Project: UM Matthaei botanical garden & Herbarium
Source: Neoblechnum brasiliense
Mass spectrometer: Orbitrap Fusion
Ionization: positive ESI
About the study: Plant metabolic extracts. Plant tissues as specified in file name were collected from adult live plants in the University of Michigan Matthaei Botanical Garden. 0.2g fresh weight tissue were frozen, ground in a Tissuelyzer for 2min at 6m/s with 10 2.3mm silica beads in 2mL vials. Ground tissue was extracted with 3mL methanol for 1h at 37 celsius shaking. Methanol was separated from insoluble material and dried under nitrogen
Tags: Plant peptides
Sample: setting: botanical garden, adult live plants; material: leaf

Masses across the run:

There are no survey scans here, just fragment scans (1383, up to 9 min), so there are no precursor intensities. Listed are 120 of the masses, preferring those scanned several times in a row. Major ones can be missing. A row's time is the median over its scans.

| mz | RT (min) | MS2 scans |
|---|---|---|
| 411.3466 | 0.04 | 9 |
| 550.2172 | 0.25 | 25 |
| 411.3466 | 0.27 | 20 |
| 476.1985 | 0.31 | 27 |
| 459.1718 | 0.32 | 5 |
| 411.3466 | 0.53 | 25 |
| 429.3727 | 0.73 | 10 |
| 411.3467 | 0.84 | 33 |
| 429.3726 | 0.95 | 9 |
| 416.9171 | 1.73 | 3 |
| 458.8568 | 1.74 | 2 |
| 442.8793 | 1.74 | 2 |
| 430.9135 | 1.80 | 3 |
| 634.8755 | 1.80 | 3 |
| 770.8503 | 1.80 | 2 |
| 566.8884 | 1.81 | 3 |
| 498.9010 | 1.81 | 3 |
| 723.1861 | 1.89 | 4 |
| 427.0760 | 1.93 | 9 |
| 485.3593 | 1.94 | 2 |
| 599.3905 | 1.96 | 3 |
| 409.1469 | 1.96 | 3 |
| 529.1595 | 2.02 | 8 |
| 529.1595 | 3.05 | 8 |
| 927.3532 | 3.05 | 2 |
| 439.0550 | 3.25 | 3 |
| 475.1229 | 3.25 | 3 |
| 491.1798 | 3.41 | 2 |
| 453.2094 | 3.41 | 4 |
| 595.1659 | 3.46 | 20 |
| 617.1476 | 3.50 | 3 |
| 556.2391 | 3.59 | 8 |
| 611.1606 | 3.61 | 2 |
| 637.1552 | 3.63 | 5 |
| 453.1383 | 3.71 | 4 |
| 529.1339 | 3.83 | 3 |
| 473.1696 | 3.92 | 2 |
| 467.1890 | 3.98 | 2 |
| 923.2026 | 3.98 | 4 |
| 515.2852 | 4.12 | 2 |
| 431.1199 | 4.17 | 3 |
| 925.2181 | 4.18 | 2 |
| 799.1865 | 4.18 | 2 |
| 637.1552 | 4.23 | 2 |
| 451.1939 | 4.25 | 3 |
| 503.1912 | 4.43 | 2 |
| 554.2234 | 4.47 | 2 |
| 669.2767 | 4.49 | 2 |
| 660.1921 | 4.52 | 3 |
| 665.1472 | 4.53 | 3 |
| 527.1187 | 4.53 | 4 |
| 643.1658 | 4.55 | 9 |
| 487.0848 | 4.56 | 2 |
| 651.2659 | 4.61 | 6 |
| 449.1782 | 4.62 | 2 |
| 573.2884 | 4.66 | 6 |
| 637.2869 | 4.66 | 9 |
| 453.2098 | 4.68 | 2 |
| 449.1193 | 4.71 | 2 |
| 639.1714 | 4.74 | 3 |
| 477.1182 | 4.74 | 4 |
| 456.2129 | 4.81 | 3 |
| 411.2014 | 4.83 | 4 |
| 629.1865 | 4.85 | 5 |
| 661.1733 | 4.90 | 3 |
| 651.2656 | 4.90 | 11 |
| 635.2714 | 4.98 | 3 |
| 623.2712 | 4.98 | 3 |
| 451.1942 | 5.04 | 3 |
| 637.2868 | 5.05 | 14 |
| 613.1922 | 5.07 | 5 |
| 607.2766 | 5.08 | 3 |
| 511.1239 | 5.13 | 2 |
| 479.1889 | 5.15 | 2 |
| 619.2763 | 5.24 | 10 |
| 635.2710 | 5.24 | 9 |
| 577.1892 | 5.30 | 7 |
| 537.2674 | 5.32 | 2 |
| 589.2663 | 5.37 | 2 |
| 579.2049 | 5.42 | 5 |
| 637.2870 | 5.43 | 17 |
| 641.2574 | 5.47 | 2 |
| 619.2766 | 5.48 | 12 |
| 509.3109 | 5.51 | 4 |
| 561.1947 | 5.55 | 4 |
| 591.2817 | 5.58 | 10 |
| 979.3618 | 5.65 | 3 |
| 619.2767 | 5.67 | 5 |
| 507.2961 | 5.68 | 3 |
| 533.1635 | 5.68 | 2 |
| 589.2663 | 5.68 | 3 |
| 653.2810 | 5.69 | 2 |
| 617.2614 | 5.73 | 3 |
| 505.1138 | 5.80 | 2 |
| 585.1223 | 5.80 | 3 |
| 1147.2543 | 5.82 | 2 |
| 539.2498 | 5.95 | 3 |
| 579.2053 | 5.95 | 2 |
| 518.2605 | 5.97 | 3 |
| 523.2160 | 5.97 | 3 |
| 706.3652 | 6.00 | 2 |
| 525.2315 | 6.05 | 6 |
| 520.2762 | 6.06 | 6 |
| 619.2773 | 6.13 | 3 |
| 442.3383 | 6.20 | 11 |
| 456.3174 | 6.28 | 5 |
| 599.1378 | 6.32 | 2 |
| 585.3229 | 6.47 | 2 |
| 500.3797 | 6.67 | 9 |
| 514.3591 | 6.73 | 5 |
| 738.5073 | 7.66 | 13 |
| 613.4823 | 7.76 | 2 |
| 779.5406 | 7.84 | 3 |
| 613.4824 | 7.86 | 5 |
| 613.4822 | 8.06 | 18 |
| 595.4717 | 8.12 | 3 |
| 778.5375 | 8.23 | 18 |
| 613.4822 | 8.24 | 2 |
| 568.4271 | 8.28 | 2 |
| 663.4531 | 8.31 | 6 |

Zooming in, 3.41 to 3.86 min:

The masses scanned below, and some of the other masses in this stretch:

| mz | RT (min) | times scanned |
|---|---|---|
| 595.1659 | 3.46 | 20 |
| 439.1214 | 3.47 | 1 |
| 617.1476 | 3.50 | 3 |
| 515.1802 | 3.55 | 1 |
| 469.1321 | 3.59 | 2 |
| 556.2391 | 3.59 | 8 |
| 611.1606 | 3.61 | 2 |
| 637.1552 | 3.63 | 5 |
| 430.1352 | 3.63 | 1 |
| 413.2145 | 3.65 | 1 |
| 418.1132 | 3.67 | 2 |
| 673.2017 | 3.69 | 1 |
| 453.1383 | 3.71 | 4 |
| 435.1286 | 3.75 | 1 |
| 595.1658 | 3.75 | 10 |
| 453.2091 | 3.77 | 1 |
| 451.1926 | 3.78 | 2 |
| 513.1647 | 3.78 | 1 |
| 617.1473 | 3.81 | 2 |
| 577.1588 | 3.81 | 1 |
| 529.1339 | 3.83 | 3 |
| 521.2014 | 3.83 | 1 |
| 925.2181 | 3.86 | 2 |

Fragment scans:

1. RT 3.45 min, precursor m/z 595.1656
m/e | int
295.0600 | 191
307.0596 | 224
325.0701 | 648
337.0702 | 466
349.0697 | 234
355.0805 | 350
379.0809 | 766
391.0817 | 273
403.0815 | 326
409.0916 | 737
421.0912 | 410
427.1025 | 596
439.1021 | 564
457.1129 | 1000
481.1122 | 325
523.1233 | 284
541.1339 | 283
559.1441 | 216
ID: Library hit: Vicenin 2; C27H30O15; [M+H]+; O=c1cc(-c2ccc(O)cc2)oc2c(C3OC(CO)C(O)C(O)C3O)c(O)c(C3OC(CO)C(O)C(O)C3O)c(O)c12. Regioisomers cannot be ruled out by MS2. Belongs to Phenylpropanoids and polyketides / Flavonoids.
Assigned peaks: 559.1441 C27H27O13+ (loss of 2 H2O); 541.1339 C27H25O12+ (loss of 3 H2O); 523.1233 C27H23O11+; 481.1122 C25H21O10+; 457.1129 C23H21O10+; 427.1025 C22H19O9+; 355.0805 C19H15O7+; 337.0702 C19H13O6+; 325.0701 C18H13O6+; 307.0596 C18H11O5+; 295.0600 C17H11O5+

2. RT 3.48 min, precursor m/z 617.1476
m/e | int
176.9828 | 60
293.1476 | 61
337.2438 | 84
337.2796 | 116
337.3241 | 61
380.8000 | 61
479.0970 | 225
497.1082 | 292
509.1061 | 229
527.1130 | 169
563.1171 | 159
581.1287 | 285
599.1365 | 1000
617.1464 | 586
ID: Appears at about the same time as scan 1, and together they fit one molecule, C27H30O15, as [M+H]+ there and [M+Na]+ here. [M+Na]+ of C27H30O15, probably Vicenin 2, O=c1cc(-c2ccc(O)cc2)oc2c(C3OC(CO)C(O)C(O)C3O)c(O)c(C3OC(CO)C(O)C(O)C3O)c(O)c12. (p = 0.81). Likely class: Flavonoids.
Assigned peaks: 617.1464 C27H30NaO15+ precursor; 599.1365 C27H28NaO14+ (loss of H2O); 497.1082 C25H21O11+
Chance of each structure for C27H30O15 [M+Na]+: Vicenin 2, O=c1cc(-c2ccc(O)cc2)oc2c(C3OC(CO)C(O)C(O)C3O)c(O)c(C3OC(CO)C(O)C(O)C3O)c(O)c12: 81%; O=c1c(-c2ccc(O)cc2)coc2c(C3OC(CO)C(O)C(O)C3O)c(O)c(C3OC(CO)C(O)C(O)C3O)c(O)c12: 4%; other: 15%

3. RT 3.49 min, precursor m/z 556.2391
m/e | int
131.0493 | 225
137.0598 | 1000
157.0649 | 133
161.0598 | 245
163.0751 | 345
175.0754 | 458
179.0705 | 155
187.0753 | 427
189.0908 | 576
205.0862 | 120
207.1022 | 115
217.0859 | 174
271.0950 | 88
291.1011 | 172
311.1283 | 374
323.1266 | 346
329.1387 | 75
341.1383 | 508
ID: C26H34O12, [M+NH4]+, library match (level 2). SMILES COc1cc(C(O)C2COC(c3ccc(OC4OC(CO)C(O)C(O)C4O)c(OC)c3)C2CO)ccc1O A positional isomer or stereoisomer could give the same spectrum. (Lignans, neolignans and related compounds > Lignan glycosides).
Assigned peaks: 291.1011 C19H15O3+; 271.0950 C16H15O4+; 217.0859 C13H13O3+; 207.1022 C12H15O3+; 205.0862 C12H13O3+; 189.0908 C12H13O2+; 187.0753 C12H11O2+; 175.0754 C11H11O2+; 163.0751 C10H11O2+; 157.0649 C11H9O+; 137.0598 C8H9O2+

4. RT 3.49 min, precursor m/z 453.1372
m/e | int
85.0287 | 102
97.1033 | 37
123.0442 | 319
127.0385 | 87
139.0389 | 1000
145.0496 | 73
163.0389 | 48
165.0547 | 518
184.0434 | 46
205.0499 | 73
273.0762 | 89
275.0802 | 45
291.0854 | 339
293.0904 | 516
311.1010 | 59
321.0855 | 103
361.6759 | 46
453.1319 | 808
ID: [M+H]+ of C21H24O11; a weak lead is Catechin 6-C-glucoside, OCC1OC(c2c(O)cc3c(c2O)CC(O)C(c2ccc(O)c(O)c2)O3)C(O)C(O)C1O or something close to it. A better scan would help confirm this. (p = 0.50).
Assigned peaks: 291.0854 C15H15O6+; 273.0762 C15H13O5+; 205.0499 C11H9O4+; 165.0547 C9H9O3+; 163.0389 C9H7O3+; 145.0496 C6H9O4+; 139.0389 C7H7O3+; 127.0385 C6H7O3+; 123.0442 C7H7O2+; 85.0287 C4H5O2+
Chance of each structure for C21H24O11 [M+H]+: Catechin 6-C-glucoside, OCC1OC(c2c(O)cc3c(c2O)CC(O)C(c2ccc(O)c(O)c2)O3)C(O)C(O)C1O: 19%; epicatechin 8-C-beta-D-glucopyranoside, OCC1OC(c2c(O)cc(O)c3c2OC(c2ccc(O)c(O)c2)C(O)C3)C(O)C(O)C1O: 4%; other: 77%

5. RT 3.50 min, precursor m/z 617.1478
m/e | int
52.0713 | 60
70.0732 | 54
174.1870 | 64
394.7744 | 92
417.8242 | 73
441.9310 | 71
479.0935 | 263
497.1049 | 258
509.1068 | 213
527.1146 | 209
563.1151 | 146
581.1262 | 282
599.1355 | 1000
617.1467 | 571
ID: Comes out with scan 1, and the two masses fit one molecule, C27H30O15, as [M+H]+ there and [M+Na]+ here. [M+Na]+ of C27H30O15, probably Vicenin 2, O=c1cc(-c2ccc(O)cc2)oc2c(C3OC(CO)C(O)C(O)C3O)c(O)c(C3OC(CO)C(O)C(O)C3O)c(O)c12. (p = 0.81). Likely class: Flavonoids.
Assigned peaks: 617.1467 C27H30NaO15+ precursor; 599.1355 C27H28NaO14+ (loss of H2O); 527.1146 C24H24NaO12+ (loss of C3H6O3); 497.1049 C23H22NaO11+; 479.0935 C23H20NaO10+
Chance of each structure for C27H30O15 [M+Na]+: Vicenin 2, O=c1cc(-c2ccc(O)cc2)oc2c(C3OC(CO)C(O)C(O)C3O)c(O)c(C3OC(CO)C(O)C(O)C3O)c(O)c12: 81%; O=c1c(-c2ccc(O)cc2)coc2c(C3OC(CO)C(O)C(O)C3O)c(O)c(C3OC(CO)C(O)C(O)C3O)c(O)c12: 4%; other: 15%

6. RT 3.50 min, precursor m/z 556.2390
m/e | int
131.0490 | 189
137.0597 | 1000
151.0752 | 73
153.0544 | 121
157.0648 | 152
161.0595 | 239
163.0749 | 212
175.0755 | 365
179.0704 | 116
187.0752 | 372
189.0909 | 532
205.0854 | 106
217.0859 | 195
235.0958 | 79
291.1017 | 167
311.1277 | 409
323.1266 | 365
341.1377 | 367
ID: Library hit: COc1cc(C(O)C2COC(c3ccc(OC4OC(CO)C(O)C(O)C4O)c(OC)c3)C2CO)ccc1O; C26H34O12; [M+NH4]+. Regioisomers cannot be ruled out by MS2. Belongs to Lignan glycosides.
Assigned peaks: 291.1017 C19H15O3+; 217.0859 C13H13O3+; 205.0854 C12H13O3+; 189.0909 C12H13O2+; 187.0752 C12H11O2+; 175.0755 C11H11O2+; 163.0749 C10H11O2+; 157.0648 C11H9O+; 153.0544 C8H9O3+; 137.0597 C8H9O2+

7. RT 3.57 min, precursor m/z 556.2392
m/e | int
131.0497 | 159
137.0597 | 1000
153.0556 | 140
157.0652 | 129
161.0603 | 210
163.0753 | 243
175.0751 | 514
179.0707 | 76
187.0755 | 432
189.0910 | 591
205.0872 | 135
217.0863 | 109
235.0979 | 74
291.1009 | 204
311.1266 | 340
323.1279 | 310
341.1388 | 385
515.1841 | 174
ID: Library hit: COc1cc(C(O)C2COC(c3ccc(OC4OC(CO)C(O)C(O)C4O)c(OC)c3)C2CO)ccc1O; C26H34O12; [M+NH4]+. Regioisomers cannot be ruled out by MS2. (Lignans, neolignans and related compounds > Lignan glycosides).
Assigned peaks: 291.1009 C19H15O3+; 217.0863 C13H13O3+; 189.0910 C12H13O2+; 187.0755 C12H11O2+; 175.0751 C11H11O2+; 163.0753 C10H11O2+; 157.0652 C11H9O+; 137.0597 C8H9O2+

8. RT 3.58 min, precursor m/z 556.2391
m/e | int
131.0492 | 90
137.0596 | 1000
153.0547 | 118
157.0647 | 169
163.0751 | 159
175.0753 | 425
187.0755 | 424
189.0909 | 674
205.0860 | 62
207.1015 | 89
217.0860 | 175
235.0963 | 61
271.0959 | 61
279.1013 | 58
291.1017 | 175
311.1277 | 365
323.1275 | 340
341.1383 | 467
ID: C26H34O12, [M+NH4]+, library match (level 2). SMILES C1(CO)C(c2ccc(OC3OC(CO)C(O)C(O)C3O)c(OC)c2)OCC1C(O)c1ccc(O)c(OC)c1 Regioisomers cannot be ruled out by MS2. Compound class: Lignans, neolignans and related compounds / Lignan glycosides.
Assigned peaks: 291.1017 C19H15O3+; 279.1013 C18H15O3+; 271.0959 C16H15O4+; 217.0860 C13H13O3+; 207.1015 C12H15O3+; 205.0860 C12H13O3+; 189.0909 C12H13O2+; 187.0755 C12H11O2+; 175.0753 C11H11O2+; 163.0751 C10H11O2+; 157.0647 C11H9O+; 153.0547 C8H9O3+; 137.0596 C8H9O2+

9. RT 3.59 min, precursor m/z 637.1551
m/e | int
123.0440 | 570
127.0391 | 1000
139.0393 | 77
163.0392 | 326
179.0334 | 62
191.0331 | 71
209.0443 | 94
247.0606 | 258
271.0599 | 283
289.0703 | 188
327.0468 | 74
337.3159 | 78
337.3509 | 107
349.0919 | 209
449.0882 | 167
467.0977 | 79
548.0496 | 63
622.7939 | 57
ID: [M+H]+ of C32H28O14, probably O=C(O)CC1c2c(O)cc(O)c(C3c4c(O)cc(O)cc4OC(c4ccc(O)c(O)c4)C3O)c2OC(c2ccc(O)c(O)c2)C1O. (p = 0.71). Likely class: Flavonoids.
Assigned peaks: 467.0977 C24H19O10+; 449.0882 C24H17O9+; 349.0919 C17H17O8+ (*c1c(O)cc(O)c2c1OC(c1ccc(O)c(O)c1)C(O)C2CC(=O)O); 289.0703 C15H13O6+ (*C1c2c(O)cc(O)cc2OC(c2ccc(O)c(O)c2)C1O); 271.0599 C15H11O5+; 247.0606 C13H11O5+; 209.0443 C10H9O5+; 191.0331 C10H7O4+; 179.0334 C9H7O4+; 163.0392 C9H7O3+; 139.0393 C7H7O3+; 127.0391 C6H7O3+; 123.0440 C7H7O2+
Chance of each structure for C32H28O14 [M+H]+: O=C(O)CC1c2c(O)cc(O)c(C3c4c(O)cc(O)cc4OC(c4ccc(O)c(O)c4)C3O)c2OC(c2ccc(O)c(O)c2)C1O: 71%; other: 29%

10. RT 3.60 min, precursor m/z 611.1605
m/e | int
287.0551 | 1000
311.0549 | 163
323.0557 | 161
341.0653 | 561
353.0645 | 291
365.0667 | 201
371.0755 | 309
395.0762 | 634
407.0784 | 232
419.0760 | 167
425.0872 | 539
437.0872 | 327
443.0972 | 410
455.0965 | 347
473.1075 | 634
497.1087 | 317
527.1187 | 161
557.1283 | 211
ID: Ion formula C27H31O16+; adduct and structure open. (p = 1.00).
Assigned peaks: 557.1283 C27H25O13+ (loss of 3 H2O); 527.1187 C26H23O12+; 497.1087 C25H21O11+; 473.1075 C23H21O11+; 443.0972 C22H19O10+; 371.0755 C19H15O8+; 353.0645 C19H13O7+; 341.0653 C18H13O7+; 323.0557 C18H11O6+; 311.0549 C17H11O6+; 287.0551 C15H11O6+

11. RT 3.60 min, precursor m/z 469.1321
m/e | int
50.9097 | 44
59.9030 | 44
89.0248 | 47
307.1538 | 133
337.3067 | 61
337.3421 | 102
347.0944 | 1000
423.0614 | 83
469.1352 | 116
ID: Ion formula C19H26NaO12+; adduct and structure open. A better scan would help confirm this. (p = 0.90).
Assigned peaks: 469.1352 C19H26NaO12+ precursor; 347.0944 C12H20NaO10+; 307.1538 C17H23O5+

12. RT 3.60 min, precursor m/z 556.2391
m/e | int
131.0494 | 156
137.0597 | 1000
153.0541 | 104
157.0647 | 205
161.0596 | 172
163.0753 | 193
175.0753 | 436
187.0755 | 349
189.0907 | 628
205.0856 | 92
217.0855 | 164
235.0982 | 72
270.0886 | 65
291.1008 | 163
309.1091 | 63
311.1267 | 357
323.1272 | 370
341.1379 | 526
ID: [M+NH4]+ of C26H34O12; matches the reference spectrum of OC1C(Oc2ccc(C3OCC(C(O)c4ccc(O)c(OC)c4)C3CO)cc2OC)OC(CO)C(O)C1O. No standard was run, so an isomer is possible. Belongs to Lignans, neolignans and related compounds / Lignan glycosides.
Assigned peaks: 291.1008 C19H15O3+; 217.0855 C13H13O3+; 205.0856 C12H13O3+; 189.0907 C12H13O2+; 187.0755 C12H11O2+; 175.0753 C11H11O2+; 163.0753 C10H11O2+; 157.0647 C11H9O+; 153.0541 C8H9O3+; 137.0597 C8H9O2+

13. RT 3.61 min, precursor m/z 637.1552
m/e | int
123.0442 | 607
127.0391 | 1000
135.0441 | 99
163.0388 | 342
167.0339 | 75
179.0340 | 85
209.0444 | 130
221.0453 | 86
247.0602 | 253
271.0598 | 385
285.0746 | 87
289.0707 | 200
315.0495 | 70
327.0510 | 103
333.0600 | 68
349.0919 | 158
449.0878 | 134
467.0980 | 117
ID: [M+H]+ of C32H28O14, probably O=C(O)CC1c2c(O)cc(O)c(C3c4c(O)cc(O)cc4OC(c4ccc(O)c(O)c4)C3O)c2OC(c2ccc(O)c(O)c2)C1O. (p = 0.73). Likely class: Flavonoids.
Assigned peaks: 467.0980 C24H19O10+; 449.0878 C24H17O9+; 349.0919 C17H17O8+ (*c1c(O)cc(O)c2c1OC(c1ccc(O)c(O)c1)C(O)C2CC(=O)O); 333.0600 C16H13O8+; 327.0510 C17H11O7+; 315.0495 C16H11O7+; 289.0707 C15H13O6+ (*C1c2c(O)cc(O)cc2OC(c2ccc(O)c(O)c2)C1O); 285.0746 C16H13O5+; 271.0598 C15H11O5+; 247.0602 C13H11O5+; 221.0453 C11H9O5+; 209.0444 C10H9O5+; 179.0340 C9H7O4+; 167.0339 C8H7O4+; 163.0388 C9H7O3+; 135.0441 C8H7O2+; 127.0391 C6H7O3+; 123.0442 C7H7O2+
Chance of each structure for C32H28O14 [M+H]+: O=C(O)CC1c2c(O)cc(O)c(C3c4c(O)cc(O)cc4OC(c4ccc(O)c(O)c4)C3O)c2OC(c2ccc(O)c(O)c2)C1O: 73%; other: 27%

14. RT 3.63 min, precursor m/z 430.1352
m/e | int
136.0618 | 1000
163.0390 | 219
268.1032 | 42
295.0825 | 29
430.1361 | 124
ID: Likely formula C19H19N5O7 ([M+H]+, ion C19H20N5O7+). (p = 1.00). Likely class: Purine nucleosides.
Assigned peaks: 430.1361 C19H20N5O7+ precursor; 268.1032 C10H14N5O4+; 163.0390 C9H7O3+; 136.0618 C5H6N5+
Chance of each structure for C19H19N5O7 [M+H]+: Nc1ncnc2c1ncn2C1OC(COC(=O)C=Cc2ccc(O)c(O)c2)C(O)C1O (in silico): 23%; other: 77%

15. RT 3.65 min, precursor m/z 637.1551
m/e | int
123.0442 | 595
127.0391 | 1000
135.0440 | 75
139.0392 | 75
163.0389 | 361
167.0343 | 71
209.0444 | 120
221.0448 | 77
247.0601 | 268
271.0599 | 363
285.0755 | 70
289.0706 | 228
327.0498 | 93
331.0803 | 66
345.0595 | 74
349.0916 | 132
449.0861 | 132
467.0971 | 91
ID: [M+H]+ of C32H28O14, probably O=C(O)CC1c2c(O)cc(O)c(C3c4c(O)cc(O)cc4OC(c4ccc(O)c(O)c4)C3O)c2OC(c2ccc(O)c(O)c2)C1O. (p = 0.73). Likely class: Flavonoids.
Assigned peaks: 467.0971 C24H19O10+; 449.0861 C24H17O9+; 349.0916 C17H17O8+ (*c1c(O)cc(O)c2c1OC(c1ccc(O)c(O)c1)C(O)C2CC(=O)O); 345.0595 C17H13O8+; 331.0803 C17H15O7+; 327.0498 C17H11O7+; 289.0706 C15H13O6+ (*C1c2c(O)cc(O)cc2OC(c2ccc(O)c(O)c2)C1O); 285.0755 C16H13O5+; 271.0599 C15H11O5+; 247.0601 C13H11O5+; 221.0448 C11H9O5+; 209.0444 C10H9O5+; 167.0343 C8H7O4+; 163.0389 C9H7O3+; 139.0392 C7H7O3+; 135.0440 C8H7O2+; 127.0391 C6H7O3+; 123.0442 C7H7O2+
Chance of each structure for C32H28O14 [M+H]+: O=C(O)CC1c2c(O)cc(O)c(C3c4c(O)cc(O)cc4OC(c4ccc(O)c(O)c4)C3O)c2OC(c2ccc(O)c(O)c2)C1O: 73%; other: 27%

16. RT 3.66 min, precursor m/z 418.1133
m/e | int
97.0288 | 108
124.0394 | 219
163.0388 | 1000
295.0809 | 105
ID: Best ion formula, uncertain: C20H20NO9+. This ion alone may not settle the call. (p = 0.81).
Assigned peaks: 295.0809 C14H15O7+; 163.0388 C9H7O3+; 124.0394 C6H6NO2+; 97.0288 C5H5O2+

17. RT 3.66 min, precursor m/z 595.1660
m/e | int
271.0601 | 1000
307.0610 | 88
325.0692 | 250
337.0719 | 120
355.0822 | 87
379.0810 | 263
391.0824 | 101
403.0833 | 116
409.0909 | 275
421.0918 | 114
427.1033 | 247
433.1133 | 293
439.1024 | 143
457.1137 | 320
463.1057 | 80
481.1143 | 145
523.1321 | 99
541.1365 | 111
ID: Ion formula C27H31O15+; adduct and structure open. (p = 1.00).
Assigned peaks: 541.1365 C27H25O12+ (loss of 3 H2O); 481.1143 C25H21O10+; 457.1137 C23H21O10+; 433.1133 C21H21O10+; 427.1033 C22H19O9+; 355.0822 C19H15O7+; 337.0719 C19H13O6+; 325.0692 C18H13O6+; 307.0610 C18H11O5+; 271.0601 C15H11O5+

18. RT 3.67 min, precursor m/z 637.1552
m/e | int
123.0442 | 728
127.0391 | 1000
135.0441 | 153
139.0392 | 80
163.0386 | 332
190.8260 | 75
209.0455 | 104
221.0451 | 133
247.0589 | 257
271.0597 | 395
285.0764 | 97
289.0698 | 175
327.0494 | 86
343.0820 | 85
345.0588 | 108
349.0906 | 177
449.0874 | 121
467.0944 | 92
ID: [M+H]+ of C32H28O14, probably O=C(O)CC1c2c(O)cc(O)c(C3c4c(O)cc(O)cc4OC(c4ccc(O)c(O)c4)C3O)c2OC(c2ccc(O)c(O)c2)C1O. (p = 0.72). Likely class: Flavonoids.
Assigned peaks: 449.0874 C24H17O9+; 349.0906 C17H17O8+ (*c1c(O)cc(O)c2c1OC(c1ccc(O)c(O)c1)C(O)C2CC(=O)O); 345.0588 C17H13O8+; 343.0820 C18H15O7+; 327.0494 C17H11O7+; 289.0698 C15H13O6+ (*C1c2c(O)cc(O)cc2OC(c2ccc(O)c(O)c2)C1O); 285.0764 C16H13O5+; 271.0597 C15H11O5+; 247.0589 C13H11O5+; 221.0451 C11H9O5+; 209.0455 C10H9O5+; 163.0386 C9H7O3+; 139.0392 C7H7O3+; 135.0441 C8H7O2+; 127.0391 C6H7O3+; 123.0442 C7H7O2+
Chance of each structure for C32H28O14 [M+H]+: O=C(O)CC1c2c(O)cc(O)c(C3c4c(O)cc(O)cc4OC(c4ccc(O)c(O)c4)C3O)c2OC(c2ccc(O)c(O)c2)C1O: 72%; other: 28%

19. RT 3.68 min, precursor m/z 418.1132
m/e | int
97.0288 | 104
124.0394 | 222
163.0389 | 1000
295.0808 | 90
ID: Best ion formula, uncertain: C20H20NO9+. This ion alone may not settle the call. (p = 0.83).
Assigned peaks: 295.0808 C14H15O7+; 163.0389 C9H7O3+; 124.0394 C6H6NO2+; 97.0288 C5H5O2+

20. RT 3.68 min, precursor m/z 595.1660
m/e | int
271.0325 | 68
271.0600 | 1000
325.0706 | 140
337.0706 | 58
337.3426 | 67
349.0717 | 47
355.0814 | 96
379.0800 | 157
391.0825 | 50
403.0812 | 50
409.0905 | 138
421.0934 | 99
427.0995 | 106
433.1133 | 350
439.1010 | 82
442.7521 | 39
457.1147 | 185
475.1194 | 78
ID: Ion formula C27H31O15+; adduct and structure open. (p = 1.00).
Assigned peaks: 457.1147 C23H21O10+; 433.1133 C21H21O10+; 355.0814 C19H15O7+; 337.0706 C19H13O6+; 325.0706 C18H13O6+; 271.0600 C15H11O5+

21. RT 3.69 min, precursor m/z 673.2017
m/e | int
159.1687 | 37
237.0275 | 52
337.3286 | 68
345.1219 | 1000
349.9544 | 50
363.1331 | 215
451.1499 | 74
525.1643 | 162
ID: Best ion formula, uncertain: C29H37O18+. A better scan would help confirm this. Much of the strong signal is not assigned to this ion.

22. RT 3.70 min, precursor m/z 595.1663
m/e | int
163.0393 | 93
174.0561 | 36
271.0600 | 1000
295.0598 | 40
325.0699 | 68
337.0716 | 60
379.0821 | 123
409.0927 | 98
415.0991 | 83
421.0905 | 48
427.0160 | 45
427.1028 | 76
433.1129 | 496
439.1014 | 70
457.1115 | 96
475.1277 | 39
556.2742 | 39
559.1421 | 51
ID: Ion formula C27H31O15+; adduct and structure open. (p = 1.00).
Assigned peaks: 559.1421 C27H27O13+ (loss of 2 H2O); 457.1115 C23H21O10+; 433.1129 C21H21O10+; 427.1028 C22H19O9+; 427.0160 C16H11O14+; 337.0716 C19H13O6+; 325.0699 C18H13O6+; 271.0600 C15H11O5+; 163.0393 C9H7O3+

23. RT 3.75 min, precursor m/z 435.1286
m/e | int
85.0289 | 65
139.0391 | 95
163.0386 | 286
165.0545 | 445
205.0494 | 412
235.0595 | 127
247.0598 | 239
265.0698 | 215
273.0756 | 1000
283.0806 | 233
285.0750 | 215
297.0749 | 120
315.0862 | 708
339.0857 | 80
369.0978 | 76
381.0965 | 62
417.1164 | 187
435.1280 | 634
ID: This mass peaks at the same time as that of scan 4, and together they fit one molecule, C21H24O11, as [M+H]+ there and [M+H-H2O]+ here. So this ion is probably C21H23O10+.
Assigned peaks: 435.1280 C21H23O10+ precursor; 417.1164 C21H21O9+ (loss of H2O); 381.0965 C21H17O7+ (loss of 3 H2O); 369.0978 C20H17O7+; 339.0857 C19H15O6+; 315.0862 C17H15O6+; 297.0749 C17H13O5+; 285.0750 C16H13O5+; 283.0806 C13H15O7+; 273.0756 C15H13O5+; 265.0698 C13H13O6+; 247.0598 C13H11O5+; 235.0595 C12H11O5+; 205.0494 C11H9O4+; 165.0545 C9H9O3+; 163.0386 C9H7O3+; 139.0391 C7H7O3+; 85.0289 C4H5O2+

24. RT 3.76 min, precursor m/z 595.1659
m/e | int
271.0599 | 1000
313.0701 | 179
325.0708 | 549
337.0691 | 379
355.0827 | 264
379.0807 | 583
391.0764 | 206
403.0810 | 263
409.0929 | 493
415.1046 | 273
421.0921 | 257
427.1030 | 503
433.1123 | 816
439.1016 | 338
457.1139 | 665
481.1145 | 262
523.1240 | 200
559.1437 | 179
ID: Ion formula C27H31O15+; adduct and structure open. (p = 1.00).
Assigned peaks: 559.1437 C27H27O13+ (loss of 2 H2O); 523.1240 C27H23O11+; 481.1145 C25H21O10+; 457.1139 C23H21O10+; 433.1123 C21H21O10+; 427.1030 C22H19O9+; 355.0827 C19H15O7+; 337.0691 C19H13O6+; 325.0708 C18H13O6+; 313.0701 C17H13O6+; 271.0599 C15H11O5+

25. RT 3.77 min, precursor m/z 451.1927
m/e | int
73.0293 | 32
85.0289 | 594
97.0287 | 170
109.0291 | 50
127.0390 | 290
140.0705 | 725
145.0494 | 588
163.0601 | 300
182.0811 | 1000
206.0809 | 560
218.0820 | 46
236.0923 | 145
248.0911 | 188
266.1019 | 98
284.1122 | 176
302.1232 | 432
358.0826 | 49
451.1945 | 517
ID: Likely formula C18H27NO11 ([M+NH4]+, ion C18H31N2O11+). (p = 0.96).
Assigned peaks: 451.1945 C18H31N2O11+ precursor; 302.1232 C13H20NO7+; 284.1122 C13H18NO6+; 248.0911 C13H14NO4+; 236.0923 C12H14NO4+; 218.0820 C12H12NO3+; 206.0809 C11H12NO3+; 182.0811 C9H12NO3+; 163.0601 C6H11O5+; 145.0494 C6H9O4+; 140.0705 C7H10NO2+; 127.0390 C6H7O3+; 109.0291 C6H5O2+; 97.0287 C5H5O2+; 85.0289 C4H5O2+

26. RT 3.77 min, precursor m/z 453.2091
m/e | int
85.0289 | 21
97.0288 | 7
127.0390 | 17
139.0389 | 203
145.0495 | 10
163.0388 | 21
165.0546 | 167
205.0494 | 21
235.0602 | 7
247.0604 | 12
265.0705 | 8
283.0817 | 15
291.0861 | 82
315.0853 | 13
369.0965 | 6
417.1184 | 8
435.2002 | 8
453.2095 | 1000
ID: Small ions: 139.0389 C7H7O3+, 127.0390 C6H7O3+, 85.0289 C4H5O2+. Formula: undetermined. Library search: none.

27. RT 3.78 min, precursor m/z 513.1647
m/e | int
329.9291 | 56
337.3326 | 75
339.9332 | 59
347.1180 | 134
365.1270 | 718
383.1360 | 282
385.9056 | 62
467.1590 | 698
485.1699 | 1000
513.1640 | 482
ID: Neutral losses: CO to 485.1699, CH2O2 to 467.1590. Candidate ion formulas, none certain: C29H25N2O7+ 0.42; C21H29N4O9S+ 0.08. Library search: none.

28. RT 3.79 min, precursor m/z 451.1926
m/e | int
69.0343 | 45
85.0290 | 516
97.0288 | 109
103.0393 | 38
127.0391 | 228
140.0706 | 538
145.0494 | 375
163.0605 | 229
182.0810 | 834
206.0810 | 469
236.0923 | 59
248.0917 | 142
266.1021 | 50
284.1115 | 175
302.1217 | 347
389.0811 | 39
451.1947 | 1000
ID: Likely formula C18H27NO11 ([M+NH4]+, ion C18H31N2O11+). (p = 0.96).
Assigned peaks: 451.1947 C18H31N2O11+ precursor; 284.1115 C13H18NO6+; 248.0917 C13H14NO4+; 236.0923 C12H14NO4+; 206.0810 C11H12NO3+; 182.0810 C9H12NO3+; 163.0605 C6H11O5+; 145.0494 C6H9O4+; 140.0706 C7H10NO2+; 127.0391 C6H7O3+; 103.0393 C4H7O3+; 97.0288 C5H5O2+; 85.0290 C4H5O2+; 69.0343 C4H5O+

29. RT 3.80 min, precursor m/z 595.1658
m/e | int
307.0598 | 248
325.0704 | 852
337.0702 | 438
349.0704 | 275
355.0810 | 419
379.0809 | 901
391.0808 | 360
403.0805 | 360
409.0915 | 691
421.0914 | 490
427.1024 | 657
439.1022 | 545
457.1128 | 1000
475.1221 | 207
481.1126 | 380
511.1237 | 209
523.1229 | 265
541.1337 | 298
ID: [M+H]+ of Vicenin 2 (C27H30O15); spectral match. O=c1cc(-c2ccc(O)cc2)oc2c(C3OC(CO)C(O)C(O)C3O)c(O)c(C3OC(CO)C(O)C(O)C3O)c(O)c12. (Phenylpropanoids and polyketides > Flavonoids).
Assigned peaks: 541.1337 C27H25O12+ (loss of 3 H2O); 523.1229 C27H23O11+; 511.1237 C26H23O11+; 481.1126 C25H21O10+; 457.1128 C23H21O10+; 427.1024 C22H19O9+; 355.0810 C19H15O7+; 337.0702 C19H13O6+; 325.0704 C18H13O6+; 307.0598 C18H11O5+

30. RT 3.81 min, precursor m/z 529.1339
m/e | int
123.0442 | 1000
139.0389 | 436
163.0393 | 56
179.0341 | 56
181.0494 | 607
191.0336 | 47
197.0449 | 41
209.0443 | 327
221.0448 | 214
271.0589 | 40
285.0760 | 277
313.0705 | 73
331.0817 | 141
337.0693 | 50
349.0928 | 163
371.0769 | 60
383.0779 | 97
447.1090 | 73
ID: Ion formula C26H25O12+; adduct and structure open. (p = 0.99).
Assigned peaks: 447.1090 C25H19O8+; 383.0779 C20H15O8+; 371.0769 C19H15O8+; 349.0928 C17H17O8+; 337.0693 C19H13O6+; 331.0817 C17H15O7+; 313.0705 C17H13O6+; 285.0760 C16H13O5+; 221.0448 C11H9O5+; 209.0443 C10H9O5+; 197.0449 C9H9O5+; 191.0336 C10H7O4+; 181.0494 C9H9O4+; 179.0341 C9H7O4+; 163.0393 C9H7O3+; 139.0389 C7H7O3+; 123.0442 C7H7O2+

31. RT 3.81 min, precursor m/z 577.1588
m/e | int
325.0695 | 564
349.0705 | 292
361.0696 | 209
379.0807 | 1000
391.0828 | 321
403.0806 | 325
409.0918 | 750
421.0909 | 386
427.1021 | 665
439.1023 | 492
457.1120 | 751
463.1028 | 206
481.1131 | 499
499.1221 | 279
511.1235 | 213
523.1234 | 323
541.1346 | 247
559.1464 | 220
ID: Ion formula C27H29O14+; adduct and structure open. (p = 1.00).
Assigned peaks: 559.1464 C27H27O13+ (loss of H2O); 541.1346 C27H25O12+ (loss of 2 H2O); 523.1234 C27H23O11+ (loss of 3 H2O); 511.1235 C26H23O11+; 499.1221 C25H23O11+ (loss of C2H6O3); 481.1131 C25H21O10+; 463.1028 C25H19O9+; 457.1120 C23H21O10+; 439.1023 C23H19O9+; 427.1021 C22H19O9+; 409.0918 C22H17O8+; 379.0807 C21H15O7+; 349.0705 C20H13O6+; 325.0695 C18H13O6+
Chance of each structure for C27H30O15 [M+H-H2O]+: Vicenin 2, O=c1cc(-c2ccc(O)cc2)oc2c(C3OC(CO)C(O)C(O)C3O)c(O)c(C3OC(CO)C(O)C(O)C3O)c(O)c12: 20%; O=c1c(-c2ccc(O)cc2)coc2c(C3OC(CO)C(O)C(O)C3O)c(O)c(C3OC(CO)C(O)C(O)C3O)c(O)c12: 6%; other: 74%

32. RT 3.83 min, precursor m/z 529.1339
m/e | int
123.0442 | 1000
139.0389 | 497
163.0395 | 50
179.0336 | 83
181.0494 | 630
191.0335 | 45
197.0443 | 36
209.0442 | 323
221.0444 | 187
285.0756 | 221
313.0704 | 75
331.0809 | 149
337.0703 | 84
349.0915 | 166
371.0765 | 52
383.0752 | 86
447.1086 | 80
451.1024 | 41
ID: Ion formula C26H25O12+; adduct and structure open. (p = 0.99).
Assigned peaks: 451.1024 C24H19O9+ (loss of C2H6O3); 447.1086 C25H19O8+; 383.0752 C20H15O8+; 371.0765 C19H15O8+; 349.0915 C17H17O8+; 337.0703 C19H13O6+; 331.0809 C17H15O7+; 313.0704 C17H13O6+; 285.0756 C16H13O5+; 221.0444 C11H9O5+; 209.0442 C10H9O5+; 191.0335 C10H7O4+; 181.0494 C9H9O4+; 179.0336 C9H7O4+; 163.0395 C9H7O3+; 139.0389 C7H7O3+; 123.0442 C7H7O2+

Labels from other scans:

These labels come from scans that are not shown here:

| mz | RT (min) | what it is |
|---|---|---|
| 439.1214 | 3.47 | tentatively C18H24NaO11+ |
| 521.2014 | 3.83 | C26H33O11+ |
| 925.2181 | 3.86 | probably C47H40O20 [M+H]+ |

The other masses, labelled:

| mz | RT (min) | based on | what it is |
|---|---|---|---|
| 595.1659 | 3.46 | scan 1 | putatively Vicenin 2, C27H30O15 [M+H]+ |
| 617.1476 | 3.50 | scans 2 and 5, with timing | probably [M+Na]+ of the molecule that gives 595.1659 (putatively Vicenin 2) |
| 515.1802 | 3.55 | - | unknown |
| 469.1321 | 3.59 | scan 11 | probably C19H26NaO12+ |
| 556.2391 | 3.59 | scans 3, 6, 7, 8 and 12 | putatively COc1cc(C(O)C2COC(c3ccc(OC4OC(CO)C(O)C(O)C4O)c(OC)c3)C2CO)ccc1O or an isomer, C26H34O12 [M+NH4]+ |
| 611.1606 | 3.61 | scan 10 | C27H31O16+ |
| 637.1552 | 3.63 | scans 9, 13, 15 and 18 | likely O=C(O)CC1c2c(O)cc(O)c(C3c4c(O)cc(O)cc4OC(c4ccc(O)c(O)c4)C3O)c2OC(c2ccc(O)c(O)c2)C1O, C32H28O14 [M+H]+ |
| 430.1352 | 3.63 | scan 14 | probably C19H19N5O7 [M+H]+ |
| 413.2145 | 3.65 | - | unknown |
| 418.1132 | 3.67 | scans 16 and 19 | tentatively C20H20NO9+ |
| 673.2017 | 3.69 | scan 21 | tentatively C29H37O18+ (the spectrum may be mixed) |
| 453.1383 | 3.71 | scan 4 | tentatively Catechin 6-C-glucoside or an isomer, C21H24O11 [M+H]+ |
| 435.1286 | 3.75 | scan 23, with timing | probably [M+H-H2O]+ of the molecule that gives 453.1383 (tentatively Catechin 6-C-glucoside or an isomer) |
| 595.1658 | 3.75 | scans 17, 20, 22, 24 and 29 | putatively Vicenin 2, C27H30O15 [M+H]+ |
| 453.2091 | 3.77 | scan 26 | unknown |
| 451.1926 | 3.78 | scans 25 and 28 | probably C18H27NO11 [M+NH4]+ |
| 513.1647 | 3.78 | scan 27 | unknown |
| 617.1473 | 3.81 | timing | probably [M+Na]+ of the molecule that gives 595.1658 (putatively Vicenin 2) |
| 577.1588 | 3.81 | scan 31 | C27H29O14+ |
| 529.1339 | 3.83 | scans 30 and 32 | C26H25O12+ |

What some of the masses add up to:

- At 3.46 min, 2 masses probably come from one molecule, putatively Vicenin 2 (C27H30O15): 595.1659 [M+H]+ and 617.1476 [M+Na]+.
- At 3.71 min, 2 masses probably come from one molecule, tentatively Catechin 6-C-glucoside or an isomer (C21H24O11): 453.1383 [M+H]+ and 435.1286 [M+H-H2O]+.
- At 3.75 min, 2 masses probably come from one molecule, putatively Vicenin 2 (C27H30O15): 595.1658 [M+H]+ and 617.1473 [M+Na]+.